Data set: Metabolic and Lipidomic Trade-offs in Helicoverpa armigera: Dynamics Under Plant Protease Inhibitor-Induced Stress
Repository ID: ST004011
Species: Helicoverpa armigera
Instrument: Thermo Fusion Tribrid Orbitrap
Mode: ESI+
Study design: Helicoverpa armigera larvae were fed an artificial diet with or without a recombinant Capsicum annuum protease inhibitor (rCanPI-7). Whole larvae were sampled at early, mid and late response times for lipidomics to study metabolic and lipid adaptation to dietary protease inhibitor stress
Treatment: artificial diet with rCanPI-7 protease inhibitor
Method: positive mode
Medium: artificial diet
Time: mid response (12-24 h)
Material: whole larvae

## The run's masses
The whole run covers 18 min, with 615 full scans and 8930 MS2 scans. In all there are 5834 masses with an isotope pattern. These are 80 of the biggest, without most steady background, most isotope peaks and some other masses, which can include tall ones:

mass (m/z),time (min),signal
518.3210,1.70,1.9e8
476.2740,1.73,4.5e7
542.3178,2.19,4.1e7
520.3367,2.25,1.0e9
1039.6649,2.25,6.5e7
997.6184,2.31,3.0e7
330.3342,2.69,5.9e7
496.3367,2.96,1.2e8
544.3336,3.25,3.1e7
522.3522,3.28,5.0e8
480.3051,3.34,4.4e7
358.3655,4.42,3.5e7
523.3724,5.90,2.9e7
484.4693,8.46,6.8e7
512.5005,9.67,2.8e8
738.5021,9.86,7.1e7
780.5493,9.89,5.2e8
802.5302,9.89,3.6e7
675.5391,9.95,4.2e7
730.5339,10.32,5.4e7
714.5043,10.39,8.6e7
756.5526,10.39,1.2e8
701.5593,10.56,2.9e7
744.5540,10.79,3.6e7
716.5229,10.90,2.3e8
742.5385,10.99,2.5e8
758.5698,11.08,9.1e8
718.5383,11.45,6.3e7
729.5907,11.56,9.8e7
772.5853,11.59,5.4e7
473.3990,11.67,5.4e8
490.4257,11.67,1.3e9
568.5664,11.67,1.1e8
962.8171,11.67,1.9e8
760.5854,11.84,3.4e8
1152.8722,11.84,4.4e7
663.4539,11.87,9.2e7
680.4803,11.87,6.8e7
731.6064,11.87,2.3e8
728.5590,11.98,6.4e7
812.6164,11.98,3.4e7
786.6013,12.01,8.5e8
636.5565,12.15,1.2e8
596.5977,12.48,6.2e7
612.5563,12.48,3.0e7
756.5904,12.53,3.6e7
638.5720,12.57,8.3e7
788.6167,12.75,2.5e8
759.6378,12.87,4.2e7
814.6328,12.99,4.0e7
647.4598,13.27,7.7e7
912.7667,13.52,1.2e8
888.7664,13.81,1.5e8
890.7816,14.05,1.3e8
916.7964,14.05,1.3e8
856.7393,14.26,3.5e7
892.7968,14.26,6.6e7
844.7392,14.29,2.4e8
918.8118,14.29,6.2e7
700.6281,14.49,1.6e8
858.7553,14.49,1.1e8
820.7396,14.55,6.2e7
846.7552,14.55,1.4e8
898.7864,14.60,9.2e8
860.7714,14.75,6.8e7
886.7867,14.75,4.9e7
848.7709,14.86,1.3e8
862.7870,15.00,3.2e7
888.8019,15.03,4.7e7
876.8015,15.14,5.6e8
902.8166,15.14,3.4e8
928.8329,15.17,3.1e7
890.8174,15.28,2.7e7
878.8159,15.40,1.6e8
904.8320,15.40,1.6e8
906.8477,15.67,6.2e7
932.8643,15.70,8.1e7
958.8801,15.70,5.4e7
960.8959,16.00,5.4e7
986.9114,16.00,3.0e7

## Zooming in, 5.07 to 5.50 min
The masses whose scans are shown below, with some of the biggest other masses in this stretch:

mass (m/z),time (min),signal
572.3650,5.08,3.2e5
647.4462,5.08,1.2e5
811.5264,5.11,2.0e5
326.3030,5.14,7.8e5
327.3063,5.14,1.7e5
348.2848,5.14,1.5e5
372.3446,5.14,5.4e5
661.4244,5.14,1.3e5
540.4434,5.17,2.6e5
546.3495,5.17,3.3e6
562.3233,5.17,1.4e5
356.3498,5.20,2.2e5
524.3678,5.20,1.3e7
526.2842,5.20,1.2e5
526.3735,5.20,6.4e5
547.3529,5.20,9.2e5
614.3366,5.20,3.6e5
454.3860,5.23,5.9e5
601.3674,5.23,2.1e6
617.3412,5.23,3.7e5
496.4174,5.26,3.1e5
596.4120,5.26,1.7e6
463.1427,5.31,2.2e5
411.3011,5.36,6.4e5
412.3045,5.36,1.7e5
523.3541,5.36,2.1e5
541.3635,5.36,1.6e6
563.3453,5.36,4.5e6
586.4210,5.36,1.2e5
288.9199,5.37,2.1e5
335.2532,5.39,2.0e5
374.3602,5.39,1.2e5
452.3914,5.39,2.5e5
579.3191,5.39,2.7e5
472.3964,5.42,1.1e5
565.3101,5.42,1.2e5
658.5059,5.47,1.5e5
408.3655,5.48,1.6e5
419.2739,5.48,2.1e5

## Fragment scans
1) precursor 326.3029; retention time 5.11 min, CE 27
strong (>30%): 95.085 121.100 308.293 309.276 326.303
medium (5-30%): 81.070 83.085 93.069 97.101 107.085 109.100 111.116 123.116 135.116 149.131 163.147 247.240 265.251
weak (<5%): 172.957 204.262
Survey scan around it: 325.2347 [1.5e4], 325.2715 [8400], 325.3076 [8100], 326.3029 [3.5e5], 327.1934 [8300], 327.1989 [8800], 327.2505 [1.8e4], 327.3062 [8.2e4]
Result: A weak lead: NAE 18:1, C20H39NO2, [M+H]+. Confidence 0.53.
Peak formulas, by exact mass:
  m/z 81.070 C6H9+
  m/z 83.085 C6H11+
  m/z 93.069 C7H9+
  m/z 95.085 C7H11+
  m/z 97.101 C7H13+
  m/z 107.085 C8H11+
  m/z 109.100 C8H13+
  m/z 111.116 C8H15+
  m/z 121.100 C9H13+
  m/z 123.116 C9H15+
  m/z 135.116 C10H15+
  m/z 149.131 C11H17+
  m/z 163.147 C12H19+
  m/z 247.240 C18H31+
  m/z 265.251 C18H33O+ (loss of C2H7NO)
  m/z 308.293 C20H38NO+ (loss of H2O)
  m/z 309.276 C20H37O2+ (loss of NH3)
  m/z 326.303 C20H40NO2+ (precursor)

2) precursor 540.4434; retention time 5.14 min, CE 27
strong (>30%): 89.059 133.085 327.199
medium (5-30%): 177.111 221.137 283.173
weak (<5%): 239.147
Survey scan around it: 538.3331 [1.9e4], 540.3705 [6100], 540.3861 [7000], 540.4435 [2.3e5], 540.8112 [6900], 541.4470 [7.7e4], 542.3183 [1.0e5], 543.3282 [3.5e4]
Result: [M+NH4]+ of C28H58O8; a weak lead is CCCCCCCCCCCCCCOCCOCCOCCOCCOCCOCCOCCO or something close to it. Confidence 0.60. Likely class: Organooxygen compounds.
Peak formulas, by exact mass:
  m/z 239.147 C10H23O6+
  m/z 283.173 C12H27O7+
  m/z 327.199 C14H31O8+

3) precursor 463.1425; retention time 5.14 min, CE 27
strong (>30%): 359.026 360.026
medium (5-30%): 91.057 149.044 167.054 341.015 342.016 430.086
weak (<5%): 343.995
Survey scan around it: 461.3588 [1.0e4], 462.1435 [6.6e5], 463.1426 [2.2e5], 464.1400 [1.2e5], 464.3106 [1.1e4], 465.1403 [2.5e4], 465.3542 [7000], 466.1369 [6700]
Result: Reads as siloxane background ion. A better scan would help confirm this. Confidence 0.93.

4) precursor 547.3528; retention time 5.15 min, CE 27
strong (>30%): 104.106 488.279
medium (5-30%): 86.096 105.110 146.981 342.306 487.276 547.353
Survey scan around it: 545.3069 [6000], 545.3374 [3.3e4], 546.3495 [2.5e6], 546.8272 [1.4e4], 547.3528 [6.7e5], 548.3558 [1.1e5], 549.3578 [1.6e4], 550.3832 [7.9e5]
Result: Composition C26H54NNaO7P+; not identified further. The selected precursor is its M+1 isotope peak.

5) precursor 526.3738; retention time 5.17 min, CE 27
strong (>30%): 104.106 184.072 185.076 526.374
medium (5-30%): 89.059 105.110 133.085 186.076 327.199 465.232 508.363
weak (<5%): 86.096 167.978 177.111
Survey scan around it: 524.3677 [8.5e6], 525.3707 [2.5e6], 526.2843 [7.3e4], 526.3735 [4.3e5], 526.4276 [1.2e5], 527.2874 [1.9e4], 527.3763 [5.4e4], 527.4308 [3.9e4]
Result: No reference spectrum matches. No formula scored well. Losses from the precursor: H2O to 508.363. Small ions: 104.106 C5H14NO+, 89.059 C4H9O2+.

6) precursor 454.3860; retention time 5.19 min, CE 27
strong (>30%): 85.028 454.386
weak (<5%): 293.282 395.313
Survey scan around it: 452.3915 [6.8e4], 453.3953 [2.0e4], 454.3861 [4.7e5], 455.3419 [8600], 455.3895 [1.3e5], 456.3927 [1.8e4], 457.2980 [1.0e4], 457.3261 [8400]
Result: A weak lead: CAR 20:1, C27H52NO4, [M]+. Confidence 0.61.
Peak formulas, by exact mass:
  m/z 85.028 C4H5O2+
  m/z 293.282 C20H37O+ (loss of C7H15NO3)
  m/z 395.313 C24H43O4+ (loss of C3H9N)
  m/z 454.386 C27H52NO4+ (precursor)

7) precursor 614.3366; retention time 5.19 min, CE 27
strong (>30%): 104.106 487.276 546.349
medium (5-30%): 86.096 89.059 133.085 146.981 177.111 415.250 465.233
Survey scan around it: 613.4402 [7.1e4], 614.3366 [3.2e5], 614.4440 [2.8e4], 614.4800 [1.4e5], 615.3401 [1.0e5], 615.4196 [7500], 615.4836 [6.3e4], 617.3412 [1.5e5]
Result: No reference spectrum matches. Tentative formulas, best first: C27H52NO14+, score 0.39. Small ions: 104.106 C5H14NO+, 89.059 C4H9O2+, 86.096 C5H12N+.

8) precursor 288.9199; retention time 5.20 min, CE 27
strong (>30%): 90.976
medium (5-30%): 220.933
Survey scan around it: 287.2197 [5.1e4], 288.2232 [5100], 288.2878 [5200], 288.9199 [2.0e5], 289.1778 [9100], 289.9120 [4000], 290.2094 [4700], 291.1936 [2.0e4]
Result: Reads as inorganic or metal-containing ion. Confidence 0.65.

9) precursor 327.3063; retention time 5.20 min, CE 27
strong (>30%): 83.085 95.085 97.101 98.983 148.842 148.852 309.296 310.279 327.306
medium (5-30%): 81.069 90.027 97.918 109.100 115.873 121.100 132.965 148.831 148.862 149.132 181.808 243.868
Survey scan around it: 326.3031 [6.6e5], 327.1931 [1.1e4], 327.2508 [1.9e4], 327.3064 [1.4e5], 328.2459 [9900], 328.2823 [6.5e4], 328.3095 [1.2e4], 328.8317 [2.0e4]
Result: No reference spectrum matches. No formula scored well. Losses from the precursor: NH3 to 310.279, H2O to 309.296. Small ions: 149.132 C11H17+, 97.101 C7H13+, 95.085 C7H11+, 83.085 C6H11+, 81.069 C6H9+.

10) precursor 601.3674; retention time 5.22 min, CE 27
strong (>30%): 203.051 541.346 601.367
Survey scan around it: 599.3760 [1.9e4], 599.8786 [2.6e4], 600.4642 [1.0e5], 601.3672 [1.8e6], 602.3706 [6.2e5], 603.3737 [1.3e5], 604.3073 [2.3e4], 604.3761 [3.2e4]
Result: Ion C33H54NaO8+, likely [M+Na]+ of C33H54O8; structure open. Confidence 0.80.
Peak formulas, by exact mass:
  m/z 203.051 C6H12NaO6+
  m/z 541.346 C31H50NaO6+ (loss of C2H4O2)
  m/z 601.367 C33H54NaO8+ (precursor)

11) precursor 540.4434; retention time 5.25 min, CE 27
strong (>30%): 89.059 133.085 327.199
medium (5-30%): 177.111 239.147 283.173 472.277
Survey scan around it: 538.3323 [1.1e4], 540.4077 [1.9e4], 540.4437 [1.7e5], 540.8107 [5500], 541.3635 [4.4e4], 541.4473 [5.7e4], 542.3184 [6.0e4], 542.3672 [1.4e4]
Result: [M+NH4]+ of C28H58O8; a weak lead is CCCCCCCCCCCCCCOCCOCCOCCOCCOCCOCCOCCO or something close to it. Confidence 0.59. Likely class: Organooxygen compounds.
Peak formulas, by exact mass:
  m/z 239.147 C10H23O6+
  m/z 283.173 C12H27O7+
  m/z 327.199 C14H31O8+

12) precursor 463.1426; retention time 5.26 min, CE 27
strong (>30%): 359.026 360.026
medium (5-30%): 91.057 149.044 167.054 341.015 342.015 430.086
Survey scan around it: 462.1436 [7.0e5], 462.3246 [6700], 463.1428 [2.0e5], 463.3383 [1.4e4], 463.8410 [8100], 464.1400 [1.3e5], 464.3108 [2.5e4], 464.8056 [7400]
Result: Reads as siloxane background ion. A better scan would help confirm this. Confidence 0.93.

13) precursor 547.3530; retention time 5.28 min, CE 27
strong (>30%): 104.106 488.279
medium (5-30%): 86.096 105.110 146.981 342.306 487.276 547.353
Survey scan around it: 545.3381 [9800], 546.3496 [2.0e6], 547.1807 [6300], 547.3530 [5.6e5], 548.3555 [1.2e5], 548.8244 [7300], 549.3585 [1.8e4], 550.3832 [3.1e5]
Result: Ion formula probably C26H54NNaO7P+. The selected precursor is its M+1 isotope peak.

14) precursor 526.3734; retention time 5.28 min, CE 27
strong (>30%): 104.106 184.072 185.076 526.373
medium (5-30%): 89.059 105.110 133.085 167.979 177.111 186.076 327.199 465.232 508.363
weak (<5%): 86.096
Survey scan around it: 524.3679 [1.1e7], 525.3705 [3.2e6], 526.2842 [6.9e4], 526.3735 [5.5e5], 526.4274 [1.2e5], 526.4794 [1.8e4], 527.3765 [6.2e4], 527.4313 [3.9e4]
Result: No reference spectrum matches. No formula scored well. Losses from the precursor: H2O to 508.363. Small ions: 104.106 C5H14NO+, 89.059 C4H9O2+.

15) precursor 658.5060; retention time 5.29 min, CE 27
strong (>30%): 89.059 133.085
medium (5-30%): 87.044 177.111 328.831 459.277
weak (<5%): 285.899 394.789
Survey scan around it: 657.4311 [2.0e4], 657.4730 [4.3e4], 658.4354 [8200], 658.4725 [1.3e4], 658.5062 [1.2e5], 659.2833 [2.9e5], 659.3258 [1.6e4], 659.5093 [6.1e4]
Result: Ion C33H72NO11+, likely [M+NH4]+ of C33H68O11; structure open. Confidence 0.77. Likely class: Organooxygen compounds.
Possible structures for C33H68O11 [M+NH4]+ (probability):
  23% C13-Alcohol-10-ethoxylate, CCCCCCCCCCCCCOCCOCCOCCOCCOCCOCCOCCOCCOCCOCCO
  20% CCCCCCCCCCCC(C)OCCOCCOCCOCCOCCOCCOCCOCCOCCOCCO
  5% CC(C)CCCCCCCCCCOCCOCCOCCOCCOCCOCCOCCOCCOCCOCCO
  52% none of these
Peak formulas, by exact mass:
  m/z 87.044 C4H7O2+
  m/z 89.059 C4H9O2+
  m/z 133.085 C6H13O3+
  m/z 177.111 C8H17O4+
  m/z 459.277 C20H43O11+ (loss of C13H29N)

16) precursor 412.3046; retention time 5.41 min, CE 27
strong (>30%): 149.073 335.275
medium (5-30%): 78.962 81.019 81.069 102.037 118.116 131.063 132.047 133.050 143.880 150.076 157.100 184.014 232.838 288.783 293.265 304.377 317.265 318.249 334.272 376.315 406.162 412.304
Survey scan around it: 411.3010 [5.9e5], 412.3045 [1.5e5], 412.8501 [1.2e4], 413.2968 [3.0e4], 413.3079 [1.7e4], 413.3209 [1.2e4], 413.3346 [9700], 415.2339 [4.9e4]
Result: Ion formula probably C23H43N2O2S+. The selected precursor is its M+1 isotope peak. Confidence 0.59.

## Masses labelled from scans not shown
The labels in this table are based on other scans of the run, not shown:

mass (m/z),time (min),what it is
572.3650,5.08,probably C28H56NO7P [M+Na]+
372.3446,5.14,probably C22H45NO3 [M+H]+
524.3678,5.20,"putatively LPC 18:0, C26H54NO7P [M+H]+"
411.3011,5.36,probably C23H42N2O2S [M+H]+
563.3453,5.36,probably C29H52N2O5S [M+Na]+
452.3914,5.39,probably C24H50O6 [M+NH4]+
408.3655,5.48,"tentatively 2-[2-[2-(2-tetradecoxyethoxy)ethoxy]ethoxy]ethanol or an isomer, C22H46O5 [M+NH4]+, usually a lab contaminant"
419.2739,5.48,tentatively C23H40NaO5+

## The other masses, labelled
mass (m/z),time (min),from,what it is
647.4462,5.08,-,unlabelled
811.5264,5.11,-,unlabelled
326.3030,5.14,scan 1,"tentatively NAE 18:1, C20H39NO2 [M+H]+"
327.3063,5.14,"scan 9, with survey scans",probably an isotope peak of 326.3030
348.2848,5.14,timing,probably [M+Na]+ of the molecule that gives 326.3030 (tentatively NAE 18:1)
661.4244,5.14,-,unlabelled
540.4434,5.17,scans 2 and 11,"tentatively CCCCCCCCCCCCCCOCCOCCOCCOCCOCCOCCOCCO or an isomer, C28H58O8 [M+NH4]+, usually a lab contaminant"
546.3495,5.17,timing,probably [M+Na]+ of the molecule that gives 524.3678 (putatively LPC 18:0)
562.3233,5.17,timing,probably [M+K]+ of the molecule that gives 524.3678 (putatively LPC 18:0)
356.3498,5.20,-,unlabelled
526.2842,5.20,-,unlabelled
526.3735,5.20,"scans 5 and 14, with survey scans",probably an isotope peak of 524.3678
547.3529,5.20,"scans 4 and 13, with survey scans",probably an isotope peak of 546.3495
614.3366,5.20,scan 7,unlabelled
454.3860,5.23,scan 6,"tentatively CAR 20:1, C27H52NO4 [M]+"
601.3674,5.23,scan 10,probably C33H54O8 [M+Na]+
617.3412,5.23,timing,probably [M+K]+ of the molecule that gives 601.3674 (C33H54O8)
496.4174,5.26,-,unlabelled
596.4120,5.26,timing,probably [M+NH4]+ of the molecule that gives 601.3674 (C33H54O8)
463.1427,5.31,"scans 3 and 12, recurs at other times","probably a siloxane background ion (perhaps background, or a peak's tail)"
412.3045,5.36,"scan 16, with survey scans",probably an isotope peak of 411.3011
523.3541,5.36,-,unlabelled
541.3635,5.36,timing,probably [M+H]+ of the molecule that gives 563.3453 (C29H52N2O5S)
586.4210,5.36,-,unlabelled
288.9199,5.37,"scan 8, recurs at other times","probably an inorganic or metal-containing ion (perhaps background, or a peak's tail)"
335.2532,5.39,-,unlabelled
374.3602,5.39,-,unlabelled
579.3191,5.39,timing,probably [M+K]+ of the molecule that gives 563.3453 (C29H52N2O5S)
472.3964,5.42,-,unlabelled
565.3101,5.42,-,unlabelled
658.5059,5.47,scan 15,probably C33H68O11 [M+NH4]+

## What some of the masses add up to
- At 5.14 min, 2 masses probably come from one molecule, tentatively NAE 18:1 (C20H39NO2): 326.3030 [M+H]+ and 348.2848 [M+Na]+.
- At 5.20 min, 3 masses probably come from one molecule, putatively LPC 18:0 (C26H54NO7P): 524.3678 [M+H]+, 546.3495 [M+Na]+ and 562.3233 [M+K]+.
- At 5.23 min, 3 masses probably come from one molecule, C33H54O8: 601.3674 [M+Na]+, 596.4120 [M+NH4]+ and 617.3412 [M+K]+.
- At 5.36 min, 3 masses probably come from one molecule, C29H52N2O5S: 563.3453 [M+Na]+, 541.3635 [M+H]+ and 579.3191 [M+K]+.